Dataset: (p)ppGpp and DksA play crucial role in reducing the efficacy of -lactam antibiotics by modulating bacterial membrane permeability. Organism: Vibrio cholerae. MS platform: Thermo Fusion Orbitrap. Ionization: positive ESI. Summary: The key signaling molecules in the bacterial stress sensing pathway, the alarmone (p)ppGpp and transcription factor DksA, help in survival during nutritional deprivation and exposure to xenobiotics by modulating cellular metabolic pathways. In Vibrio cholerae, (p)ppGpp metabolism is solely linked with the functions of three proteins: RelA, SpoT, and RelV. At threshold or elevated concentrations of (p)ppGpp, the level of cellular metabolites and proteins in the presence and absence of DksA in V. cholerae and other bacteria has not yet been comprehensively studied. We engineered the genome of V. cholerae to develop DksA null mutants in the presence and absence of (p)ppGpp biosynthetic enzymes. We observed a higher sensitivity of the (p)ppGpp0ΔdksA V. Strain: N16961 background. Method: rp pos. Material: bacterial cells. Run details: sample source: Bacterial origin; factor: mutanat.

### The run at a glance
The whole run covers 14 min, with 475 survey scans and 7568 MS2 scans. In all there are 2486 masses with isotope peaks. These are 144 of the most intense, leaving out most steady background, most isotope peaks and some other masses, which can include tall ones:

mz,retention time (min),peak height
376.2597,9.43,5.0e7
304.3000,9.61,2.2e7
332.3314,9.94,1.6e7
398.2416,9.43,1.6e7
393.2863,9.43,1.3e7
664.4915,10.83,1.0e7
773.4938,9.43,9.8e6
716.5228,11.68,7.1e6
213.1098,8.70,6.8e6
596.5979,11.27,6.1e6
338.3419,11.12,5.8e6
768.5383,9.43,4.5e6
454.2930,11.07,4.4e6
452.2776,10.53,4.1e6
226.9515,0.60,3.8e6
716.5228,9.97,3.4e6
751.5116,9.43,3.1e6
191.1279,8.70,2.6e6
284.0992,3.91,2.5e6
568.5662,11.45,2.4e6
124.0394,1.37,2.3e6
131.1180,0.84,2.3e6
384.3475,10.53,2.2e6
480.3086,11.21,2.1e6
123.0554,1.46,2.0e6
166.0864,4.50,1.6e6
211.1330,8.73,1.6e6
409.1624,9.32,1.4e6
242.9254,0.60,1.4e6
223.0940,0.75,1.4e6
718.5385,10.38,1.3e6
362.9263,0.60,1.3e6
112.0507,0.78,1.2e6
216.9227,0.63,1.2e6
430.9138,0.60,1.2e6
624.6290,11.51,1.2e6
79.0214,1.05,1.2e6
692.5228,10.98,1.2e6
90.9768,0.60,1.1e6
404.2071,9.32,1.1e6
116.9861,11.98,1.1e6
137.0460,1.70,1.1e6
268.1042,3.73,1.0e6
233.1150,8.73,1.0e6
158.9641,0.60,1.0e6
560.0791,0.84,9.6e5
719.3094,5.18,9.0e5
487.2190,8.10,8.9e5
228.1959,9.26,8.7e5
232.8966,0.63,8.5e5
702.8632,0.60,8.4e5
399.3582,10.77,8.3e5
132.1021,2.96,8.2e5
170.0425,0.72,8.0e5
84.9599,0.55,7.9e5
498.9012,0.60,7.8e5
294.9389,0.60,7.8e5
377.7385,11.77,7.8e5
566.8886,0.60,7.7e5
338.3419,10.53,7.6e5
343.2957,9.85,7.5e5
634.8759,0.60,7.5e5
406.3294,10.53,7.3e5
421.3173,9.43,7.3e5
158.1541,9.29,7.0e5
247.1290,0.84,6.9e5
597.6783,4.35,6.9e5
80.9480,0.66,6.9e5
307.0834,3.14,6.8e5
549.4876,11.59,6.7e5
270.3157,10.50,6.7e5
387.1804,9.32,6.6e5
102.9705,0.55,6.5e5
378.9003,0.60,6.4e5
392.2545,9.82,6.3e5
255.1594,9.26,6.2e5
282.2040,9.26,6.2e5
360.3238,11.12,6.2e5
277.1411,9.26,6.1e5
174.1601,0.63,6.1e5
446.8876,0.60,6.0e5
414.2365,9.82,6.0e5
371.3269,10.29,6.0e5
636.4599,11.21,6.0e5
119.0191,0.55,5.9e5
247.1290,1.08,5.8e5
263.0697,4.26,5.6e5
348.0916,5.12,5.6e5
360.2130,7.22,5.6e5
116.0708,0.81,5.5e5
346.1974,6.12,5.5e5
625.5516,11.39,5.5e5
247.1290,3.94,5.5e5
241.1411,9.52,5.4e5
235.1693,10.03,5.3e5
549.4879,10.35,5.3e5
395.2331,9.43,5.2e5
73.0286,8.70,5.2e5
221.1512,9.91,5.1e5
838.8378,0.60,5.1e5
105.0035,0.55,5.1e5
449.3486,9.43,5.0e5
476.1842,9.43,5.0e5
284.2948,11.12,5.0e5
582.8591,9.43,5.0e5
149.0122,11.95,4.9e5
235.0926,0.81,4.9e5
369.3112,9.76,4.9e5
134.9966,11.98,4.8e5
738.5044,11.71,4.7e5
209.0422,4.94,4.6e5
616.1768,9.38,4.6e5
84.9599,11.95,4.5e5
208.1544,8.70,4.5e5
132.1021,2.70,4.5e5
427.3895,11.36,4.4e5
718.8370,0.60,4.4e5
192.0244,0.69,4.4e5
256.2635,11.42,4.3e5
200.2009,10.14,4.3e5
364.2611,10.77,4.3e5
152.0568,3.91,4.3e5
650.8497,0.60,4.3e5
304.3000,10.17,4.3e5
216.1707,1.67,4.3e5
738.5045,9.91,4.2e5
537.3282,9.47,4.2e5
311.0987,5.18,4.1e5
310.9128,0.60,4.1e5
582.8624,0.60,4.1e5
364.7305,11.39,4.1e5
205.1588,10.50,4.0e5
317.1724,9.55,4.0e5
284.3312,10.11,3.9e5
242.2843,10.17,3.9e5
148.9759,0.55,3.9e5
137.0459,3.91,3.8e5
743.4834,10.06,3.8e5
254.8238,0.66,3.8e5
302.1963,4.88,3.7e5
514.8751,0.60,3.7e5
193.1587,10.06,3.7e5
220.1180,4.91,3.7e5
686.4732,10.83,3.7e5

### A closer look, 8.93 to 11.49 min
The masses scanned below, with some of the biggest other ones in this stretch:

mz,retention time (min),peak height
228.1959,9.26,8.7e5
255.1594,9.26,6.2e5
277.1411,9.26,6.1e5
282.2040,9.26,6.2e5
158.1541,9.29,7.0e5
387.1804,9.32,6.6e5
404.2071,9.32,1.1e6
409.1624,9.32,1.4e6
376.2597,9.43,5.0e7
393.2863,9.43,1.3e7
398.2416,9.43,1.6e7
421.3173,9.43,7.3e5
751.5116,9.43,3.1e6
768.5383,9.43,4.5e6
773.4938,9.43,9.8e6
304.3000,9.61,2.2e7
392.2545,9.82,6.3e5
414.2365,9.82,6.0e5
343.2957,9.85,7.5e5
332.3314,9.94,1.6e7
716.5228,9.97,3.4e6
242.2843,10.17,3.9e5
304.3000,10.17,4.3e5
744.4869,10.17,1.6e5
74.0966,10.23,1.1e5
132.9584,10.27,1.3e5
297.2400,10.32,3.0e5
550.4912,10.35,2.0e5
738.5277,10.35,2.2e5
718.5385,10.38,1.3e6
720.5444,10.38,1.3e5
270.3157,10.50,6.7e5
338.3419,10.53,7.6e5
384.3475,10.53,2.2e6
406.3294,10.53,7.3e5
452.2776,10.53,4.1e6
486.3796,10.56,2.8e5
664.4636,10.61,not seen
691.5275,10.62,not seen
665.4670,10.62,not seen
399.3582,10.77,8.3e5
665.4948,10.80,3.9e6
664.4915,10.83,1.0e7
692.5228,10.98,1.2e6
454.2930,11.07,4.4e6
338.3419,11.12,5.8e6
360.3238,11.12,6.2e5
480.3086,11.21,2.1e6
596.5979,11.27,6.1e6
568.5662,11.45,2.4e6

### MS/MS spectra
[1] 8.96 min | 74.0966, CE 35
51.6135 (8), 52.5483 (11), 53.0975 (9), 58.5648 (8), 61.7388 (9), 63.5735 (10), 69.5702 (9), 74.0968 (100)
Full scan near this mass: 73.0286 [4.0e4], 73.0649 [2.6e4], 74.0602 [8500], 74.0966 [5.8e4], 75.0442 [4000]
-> Tentative composition C4H12N+. A better scan would help confirm this.

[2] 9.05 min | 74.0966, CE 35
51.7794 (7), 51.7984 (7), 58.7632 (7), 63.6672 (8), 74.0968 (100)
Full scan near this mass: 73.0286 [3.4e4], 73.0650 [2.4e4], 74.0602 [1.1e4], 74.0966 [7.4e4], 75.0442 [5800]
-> Tentative composition C4H12N+. A better scan would help confirm this.

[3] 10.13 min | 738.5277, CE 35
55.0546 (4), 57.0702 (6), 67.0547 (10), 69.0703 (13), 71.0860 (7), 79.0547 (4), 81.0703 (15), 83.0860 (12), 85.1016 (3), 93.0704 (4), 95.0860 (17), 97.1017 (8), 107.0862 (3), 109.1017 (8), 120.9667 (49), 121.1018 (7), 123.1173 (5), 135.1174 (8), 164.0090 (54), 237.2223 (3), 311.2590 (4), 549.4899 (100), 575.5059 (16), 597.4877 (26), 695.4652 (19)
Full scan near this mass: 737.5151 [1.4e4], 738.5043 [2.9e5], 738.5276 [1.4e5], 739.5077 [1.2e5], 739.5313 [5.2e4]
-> C38H77NO10P+; most likely C38H73O10P as [M+NH4]+. No structure assigned. Likely class: Glycerophospholipids.
Assigned peaks: 55.0546 C4H7+; 57.0702 C4H9+; 67.0547 C5H7+; 69.0703 C5H9+; 71.0860 C5H11+; 81.0703 C6H9+; 83.0860 C6H11+; 93.0704 C7H9+; 95.0860 C7H11+; 97.1017 C7H13+; 109.1017 C8H13+; 121.1018 C9H13+; 123.1173 C9H15+; 135.1174 C10H15+; 549.4899 C35H65O4+; 575.5059 C37H67O4+; 597.4877 C32H70O7P+

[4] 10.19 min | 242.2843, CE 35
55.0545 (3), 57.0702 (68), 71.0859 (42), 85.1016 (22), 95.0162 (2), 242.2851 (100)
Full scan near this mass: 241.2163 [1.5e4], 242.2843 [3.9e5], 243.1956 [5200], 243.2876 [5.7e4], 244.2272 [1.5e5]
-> Composition C16H36N+; not identified further. Likely class: Organonitrogen compounds.
Assigned peaks: 55.0545 C4H7+; 57.0702 C4H9+; 71.0859 C5H11+; 85.1016 C6H13+; 242.2851 precursor

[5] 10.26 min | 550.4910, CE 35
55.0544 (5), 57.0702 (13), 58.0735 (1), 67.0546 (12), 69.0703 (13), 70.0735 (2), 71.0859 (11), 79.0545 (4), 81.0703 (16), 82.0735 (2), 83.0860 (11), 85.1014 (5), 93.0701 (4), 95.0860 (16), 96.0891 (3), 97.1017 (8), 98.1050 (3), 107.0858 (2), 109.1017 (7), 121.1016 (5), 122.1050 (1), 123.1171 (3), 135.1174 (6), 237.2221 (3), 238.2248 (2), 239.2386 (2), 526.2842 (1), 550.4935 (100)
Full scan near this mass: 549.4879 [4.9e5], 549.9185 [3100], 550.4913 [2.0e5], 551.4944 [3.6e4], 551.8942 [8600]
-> Tentative composition C35H65O4+.

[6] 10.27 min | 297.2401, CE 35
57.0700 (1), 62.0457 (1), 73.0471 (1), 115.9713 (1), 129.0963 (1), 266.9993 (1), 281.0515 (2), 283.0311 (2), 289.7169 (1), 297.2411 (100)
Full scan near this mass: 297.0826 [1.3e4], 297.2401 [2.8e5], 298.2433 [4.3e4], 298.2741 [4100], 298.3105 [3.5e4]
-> Reads as siloxane background ion. A better scan would help confirm this.

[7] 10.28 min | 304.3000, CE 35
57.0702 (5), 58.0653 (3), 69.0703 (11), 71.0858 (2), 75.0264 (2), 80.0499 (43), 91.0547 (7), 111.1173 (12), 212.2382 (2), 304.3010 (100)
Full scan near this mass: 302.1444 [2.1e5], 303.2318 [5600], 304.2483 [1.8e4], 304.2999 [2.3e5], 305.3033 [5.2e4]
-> [M]+ of C21H38N; probably Cetylpyridinium, CCCCCCCCCCCCCCCC[n+]1ccccc1 or a near isomer. Likely class: Pyridines and derivatives.
Assigned peaks: 57.0702 C4H9+; 58.0653 C3H8N+; 69.0703 C5H9+; 71.0858 C5H11+; 80.0499 C5H6N+; 91.0547 C7H7+; 111.1173 C8H15+; 212.2382 C14H30N+ (loss of C7H8); 304.3010 precursor

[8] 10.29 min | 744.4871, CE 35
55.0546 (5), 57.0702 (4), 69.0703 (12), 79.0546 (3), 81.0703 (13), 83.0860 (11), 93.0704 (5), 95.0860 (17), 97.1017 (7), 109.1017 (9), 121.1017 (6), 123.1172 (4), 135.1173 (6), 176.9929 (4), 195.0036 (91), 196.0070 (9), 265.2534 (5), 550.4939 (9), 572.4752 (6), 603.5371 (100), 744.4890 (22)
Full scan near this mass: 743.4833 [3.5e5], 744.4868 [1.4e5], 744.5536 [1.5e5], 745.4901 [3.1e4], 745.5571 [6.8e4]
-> Tentative composition C38H73NaO10P+. The spectrum may be mixed.

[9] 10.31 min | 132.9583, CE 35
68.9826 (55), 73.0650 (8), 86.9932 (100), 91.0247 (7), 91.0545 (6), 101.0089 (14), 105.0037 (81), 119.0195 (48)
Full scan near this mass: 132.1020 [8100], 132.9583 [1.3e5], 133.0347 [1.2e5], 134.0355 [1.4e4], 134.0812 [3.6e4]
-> No formula scored well. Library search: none.

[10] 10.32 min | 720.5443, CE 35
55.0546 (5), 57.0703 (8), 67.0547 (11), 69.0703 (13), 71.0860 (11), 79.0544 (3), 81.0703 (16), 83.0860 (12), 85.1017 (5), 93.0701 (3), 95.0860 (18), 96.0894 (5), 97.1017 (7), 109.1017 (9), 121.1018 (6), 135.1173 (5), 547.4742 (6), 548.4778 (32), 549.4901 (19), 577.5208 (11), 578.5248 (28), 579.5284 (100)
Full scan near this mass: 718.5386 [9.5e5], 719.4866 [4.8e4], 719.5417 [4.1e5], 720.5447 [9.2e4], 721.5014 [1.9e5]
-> Losses from the precursor: C2H8NO4P to 579.5284. Low-mass fragments fit 135.1173 C10H15+, 121.1018 C9H13+, 109.1017 C8H13+, 97.1017 C7H13+, 95.0860 C7H11+, 85.1017 C6H13+, 83.0860 C6H11+, 81.0703 C6H9+, 71.0860 C5H11+, 69.0703 C5H9+, 67.0547 C5H7+, 57.0703 C4H9+, 55.0546 C4H7+. No formula scored well. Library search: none.

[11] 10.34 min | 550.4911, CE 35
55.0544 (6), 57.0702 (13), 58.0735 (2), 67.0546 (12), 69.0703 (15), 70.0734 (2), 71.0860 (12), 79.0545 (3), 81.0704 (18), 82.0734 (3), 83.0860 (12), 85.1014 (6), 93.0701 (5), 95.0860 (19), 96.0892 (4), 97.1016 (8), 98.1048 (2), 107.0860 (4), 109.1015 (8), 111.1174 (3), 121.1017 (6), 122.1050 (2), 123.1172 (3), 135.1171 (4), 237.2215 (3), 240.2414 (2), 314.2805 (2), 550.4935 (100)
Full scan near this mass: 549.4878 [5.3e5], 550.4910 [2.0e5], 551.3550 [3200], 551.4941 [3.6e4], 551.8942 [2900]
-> Tentative composition C35H65O4+.

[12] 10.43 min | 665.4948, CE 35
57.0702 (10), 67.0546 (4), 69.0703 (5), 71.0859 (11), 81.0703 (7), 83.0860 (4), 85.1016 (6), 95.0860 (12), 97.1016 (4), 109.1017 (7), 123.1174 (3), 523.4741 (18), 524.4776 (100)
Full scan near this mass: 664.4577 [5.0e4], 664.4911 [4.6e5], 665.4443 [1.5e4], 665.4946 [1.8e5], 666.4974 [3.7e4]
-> Composition C35H71NO8P+; not identified further. The selected precursor is its M+1 isotope peak.

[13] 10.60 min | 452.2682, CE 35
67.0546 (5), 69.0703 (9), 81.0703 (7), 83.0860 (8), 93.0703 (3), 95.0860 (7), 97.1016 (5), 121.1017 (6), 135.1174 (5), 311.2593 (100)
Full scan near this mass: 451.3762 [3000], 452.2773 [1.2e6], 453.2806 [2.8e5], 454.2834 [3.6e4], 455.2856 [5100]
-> Formula candidates: C21H42NO7S+ 0.84. Under C21H42NO7S+: assigned ions: 311.2593 C19H35O3+, 135.1174 C10H15+, 121.1017 C9H13+, 97.1016 C7H13+, 95.0860 C7H11+, 83.0860 C6H11+, 81.0703 C6H9+, 69.0703 C5H9+, 67.0546 C5H7+. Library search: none.

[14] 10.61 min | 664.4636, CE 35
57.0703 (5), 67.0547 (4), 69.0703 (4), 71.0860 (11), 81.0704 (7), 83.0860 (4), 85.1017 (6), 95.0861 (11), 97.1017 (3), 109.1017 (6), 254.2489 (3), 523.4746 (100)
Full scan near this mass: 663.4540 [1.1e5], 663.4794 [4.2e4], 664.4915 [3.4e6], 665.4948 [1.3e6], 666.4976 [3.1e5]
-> Formula candidates: C34H66NO11+ 0.82. Top candidate: [M+NH4]+ of C34H62O11. Under C34H66NO11+: assigned product ions: 523.4746 C33H63O4+, 109.1017 C8H13+, 95.0861 C7H11+, 85.1017 C6H13+, 83.0860 C6H11+, 81.0704 C6H9+, 71.0860 C5H11+, 57.0703 C4H9+. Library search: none.

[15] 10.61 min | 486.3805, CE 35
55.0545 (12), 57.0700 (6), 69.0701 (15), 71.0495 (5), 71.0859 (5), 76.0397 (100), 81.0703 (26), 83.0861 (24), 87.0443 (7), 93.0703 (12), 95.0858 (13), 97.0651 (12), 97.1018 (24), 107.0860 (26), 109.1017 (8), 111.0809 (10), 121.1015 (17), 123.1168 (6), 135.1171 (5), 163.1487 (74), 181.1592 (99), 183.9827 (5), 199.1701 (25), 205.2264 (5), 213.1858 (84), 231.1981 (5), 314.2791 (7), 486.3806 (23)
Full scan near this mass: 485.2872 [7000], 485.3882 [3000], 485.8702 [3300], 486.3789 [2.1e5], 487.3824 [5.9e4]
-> Formula candidates: C27H52NO6+ 0.57. Under C27H52NO6+: assigned ions: 213.1858 C13H25O2+, 199.1701 C12H23O2+, 181.1592 C12H21O+, 163.1487 C12H19+, 135.1171 C10H15+, 123.1168 C9H15+, 121.1015 C9H13+, 111.0809 C7H11O+, 109.1017 C8H13+, 107.0860 C8H11+, 97.1018 C7H13+, 97.0651 C6H9O+, 95.0858 C7H11+, 93.0703 C7H9+, 87.0443 C4H7O2+, 83.0861 C6H11+, 81.0703 C6H9+, 76.0397 C2H6NO2+, 71.0859 C5H11+, 71.0495 C4H7O+, 69.0701 C5H9+, 57.0700 C4H9+, 55.0545 C4H7+. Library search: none.

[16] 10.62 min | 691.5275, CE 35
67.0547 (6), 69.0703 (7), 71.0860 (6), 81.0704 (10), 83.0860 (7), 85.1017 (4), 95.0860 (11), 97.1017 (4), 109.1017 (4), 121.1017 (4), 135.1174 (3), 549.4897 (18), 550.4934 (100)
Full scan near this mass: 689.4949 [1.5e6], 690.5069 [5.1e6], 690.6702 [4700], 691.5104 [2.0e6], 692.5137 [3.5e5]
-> Low-mass fragments fit 95.0860 C7H11+, 83.0860 C6H11+, 81.0704 C6H9+, 71.0860 C5H11+, 69.0703 C5H9+, 67.0547 C5H7+. No formula scored well. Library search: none.

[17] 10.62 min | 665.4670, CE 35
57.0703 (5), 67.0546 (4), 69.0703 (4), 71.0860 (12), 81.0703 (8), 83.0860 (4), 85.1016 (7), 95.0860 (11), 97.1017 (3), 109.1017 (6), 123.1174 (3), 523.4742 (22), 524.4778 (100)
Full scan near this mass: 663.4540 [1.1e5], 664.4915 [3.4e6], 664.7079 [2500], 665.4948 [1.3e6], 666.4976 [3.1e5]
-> Low-mass fragments fit 109.1017 C8H13+, 95.0860 C7H11+, 85.1016 C6H13+, 81.0703 C6H9+, 71.0860 C5H11+. No formula scored well. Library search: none.

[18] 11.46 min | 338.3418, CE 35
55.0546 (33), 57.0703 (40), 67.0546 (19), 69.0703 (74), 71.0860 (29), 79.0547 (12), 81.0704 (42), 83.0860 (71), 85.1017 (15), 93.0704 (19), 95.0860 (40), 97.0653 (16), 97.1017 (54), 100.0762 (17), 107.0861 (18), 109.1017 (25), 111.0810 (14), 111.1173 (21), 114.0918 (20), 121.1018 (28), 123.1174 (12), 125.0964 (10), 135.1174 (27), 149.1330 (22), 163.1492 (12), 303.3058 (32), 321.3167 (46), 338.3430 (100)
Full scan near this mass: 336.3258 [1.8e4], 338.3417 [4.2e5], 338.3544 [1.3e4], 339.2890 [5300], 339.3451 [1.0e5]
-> Composition C22H44NO+; not identified further. Likely class: Fatty Acyls.
Assigned peaks: 55.0546 C4H7+; 57.0703 C4H9+; 67.0546 C5H7+; 69.0703 C5H9+; 71.0860 C5H11+; 79.0547 C6H7+; 81.0704 C6H9+; 83.0860 C6H11+; 85.1017 C6H13+; 93.0704 C7H9+; 95.0860 C7H11+; 97.0653 C6H9O+; 97.1017 C7H13+; 100.0762 C5H10NO+; 107.0861 C8H11+; 109.1017 C8H13+; 111.0810 C7H11O+; 111.1173 C8H15+; 114.0918 C6H12NO+; 121.1018 C9H13+; 123.1174 C9H15+; 125.0964 C8H13O+; 135.1174 C10H15+; 149.1330 C11H17+; 163.1492 C12H19+; 303.3058 C22H39+ (loss of H2O + NH3); 321.3167 C22H41O+ (loss of NH3); 338.3430 precursor

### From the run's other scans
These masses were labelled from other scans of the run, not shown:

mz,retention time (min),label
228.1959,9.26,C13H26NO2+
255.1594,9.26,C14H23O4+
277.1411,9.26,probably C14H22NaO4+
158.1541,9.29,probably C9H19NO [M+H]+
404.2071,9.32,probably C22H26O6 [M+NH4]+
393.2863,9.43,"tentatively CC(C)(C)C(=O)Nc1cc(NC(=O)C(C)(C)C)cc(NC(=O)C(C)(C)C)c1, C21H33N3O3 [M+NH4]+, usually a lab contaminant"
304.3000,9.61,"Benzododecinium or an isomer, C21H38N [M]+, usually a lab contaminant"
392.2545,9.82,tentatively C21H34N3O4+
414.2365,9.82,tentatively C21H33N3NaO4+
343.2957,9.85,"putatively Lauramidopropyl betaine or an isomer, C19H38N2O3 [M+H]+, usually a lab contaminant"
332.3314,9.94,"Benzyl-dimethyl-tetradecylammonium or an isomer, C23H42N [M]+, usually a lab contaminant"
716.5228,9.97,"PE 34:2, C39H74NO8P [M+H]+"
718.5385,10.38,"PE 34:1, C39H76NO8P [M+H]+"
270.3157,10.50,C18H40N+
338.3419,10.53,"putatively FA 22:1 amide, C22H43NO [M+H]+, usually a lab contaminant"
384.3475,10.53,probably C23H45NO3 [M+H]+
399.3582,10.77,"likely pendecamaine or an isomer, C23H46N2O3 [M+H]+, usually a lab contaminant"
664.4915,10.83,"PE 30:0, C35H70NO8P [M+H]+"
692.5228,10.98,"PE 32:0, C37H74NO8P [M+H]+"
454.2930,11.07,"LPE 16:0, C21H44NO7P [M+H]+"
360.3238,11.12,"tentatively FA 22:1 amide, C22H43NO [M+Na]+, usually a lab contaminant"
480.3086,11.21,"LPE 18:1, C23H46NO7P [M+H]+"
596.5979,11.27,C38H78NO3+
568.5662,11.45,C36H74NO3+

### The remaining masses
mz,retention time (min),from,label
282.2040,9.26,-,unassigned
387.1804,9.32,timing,probably [M+H]+ of the molecule that gives 404.2071 (C22H26O6)
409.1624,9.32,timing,probably [M+Na]+ of the molecule that gives 404.2071 (C22H26O6)
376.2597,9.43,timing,"probably [M+H]+ of the molecule that gives 393.2863 (C21H33N3O3), usually a lab contaminant"
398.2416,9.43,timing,"probably [M+Na]+ of the molecule that gives 393.2863 (C21H33N3O3), usually a lab contaminant"
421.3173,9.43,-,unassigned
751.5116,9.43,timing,"probably [2M+H]+ of the molecule that gives 393.2863 (C21H33N3O3), usually a lab contaminant"
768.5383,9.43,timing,"probably [2M+NH4]+ of the molecule that gives 393.2863 (C21H33N3O3), usually a lab contaminant"
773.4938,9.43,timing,"probably [2M+Na]+ of the molecule that gives 393.2863 (C21H33N3O3), usually a lab contaminant"
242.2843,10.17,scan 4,C16H36N+
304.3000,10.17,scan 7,"likely Cetylpyridinium or an isomer, C21H38N [M]+, usually a lab contaminant"
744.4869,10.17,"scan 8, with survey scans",probably an isotope peak of 743.4834
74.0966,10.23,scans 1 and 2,tentatively C4H12N+
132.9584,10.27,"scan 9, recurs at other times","unassigned (perhaps background, or a peak's tail)"
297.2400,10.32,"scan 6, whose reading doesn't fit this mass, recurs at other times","unassigned (perhaps background, or a peak's tail)"
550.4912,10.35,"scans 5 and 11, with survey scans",probably an isotope peak of 549.4879
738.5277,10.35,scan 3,probably C38H73O10P [M+NH4]+
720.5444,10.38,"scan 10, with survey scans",probably an isotope peak of 718.5385
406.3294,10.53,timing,probably [M+Na]+ of the molecule that gives 384.3475 (C23H45NO3)
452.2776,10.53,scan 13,unassigned
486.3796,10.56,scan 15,unassigned
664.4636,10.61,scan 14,unassigned
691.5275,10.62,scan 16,unassigned
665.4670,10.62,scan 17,unassigned
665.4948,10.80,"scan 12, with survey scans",probably an isotope peak of 664.4915
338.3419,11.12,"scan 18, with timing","probably [M+H]+ of the molecule that gives 360.3238 (tentatively FA 22:1 amide), usually a lab contaminant"

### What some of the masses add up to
- At 9.32 min, 3 masses probably come from one molecule, C22H26O6: 404.2071 [M+NH4]+, 387.1804 [M+H]+ and 409.1624 [M+Na]+.
- At 9.43 min, 6 masses probably come from one molecule, tentatively CC(C)(C)C(=O)Nc1cc(NC(=O)C(C)(C)C)cc(NC(=O)C(C)(C)C)c1 (C21H33N3O3), usually a lab contaminant: 393.2863 [M+NH4]+, 376.2597 [M+H]+, 398.2416 [M+Na]+, 751.5116 [2M+H]+, 773.4938 [2M+Na]+ and 768.5383 [2M+NH4]+.
- At 10.53 min, 2 masses probably come from one molecule, C23H45NO3: 384.3475 [M+H]+ and 406.3294 [M+Na]+.
- At 11.12 min, 2 masses probably come from one molecule, tentatively FA 22:1 amide (C22H43NO), usually a lab contaminant: 360.3238 [M+Na]+ and 338.3419 [M+H]+.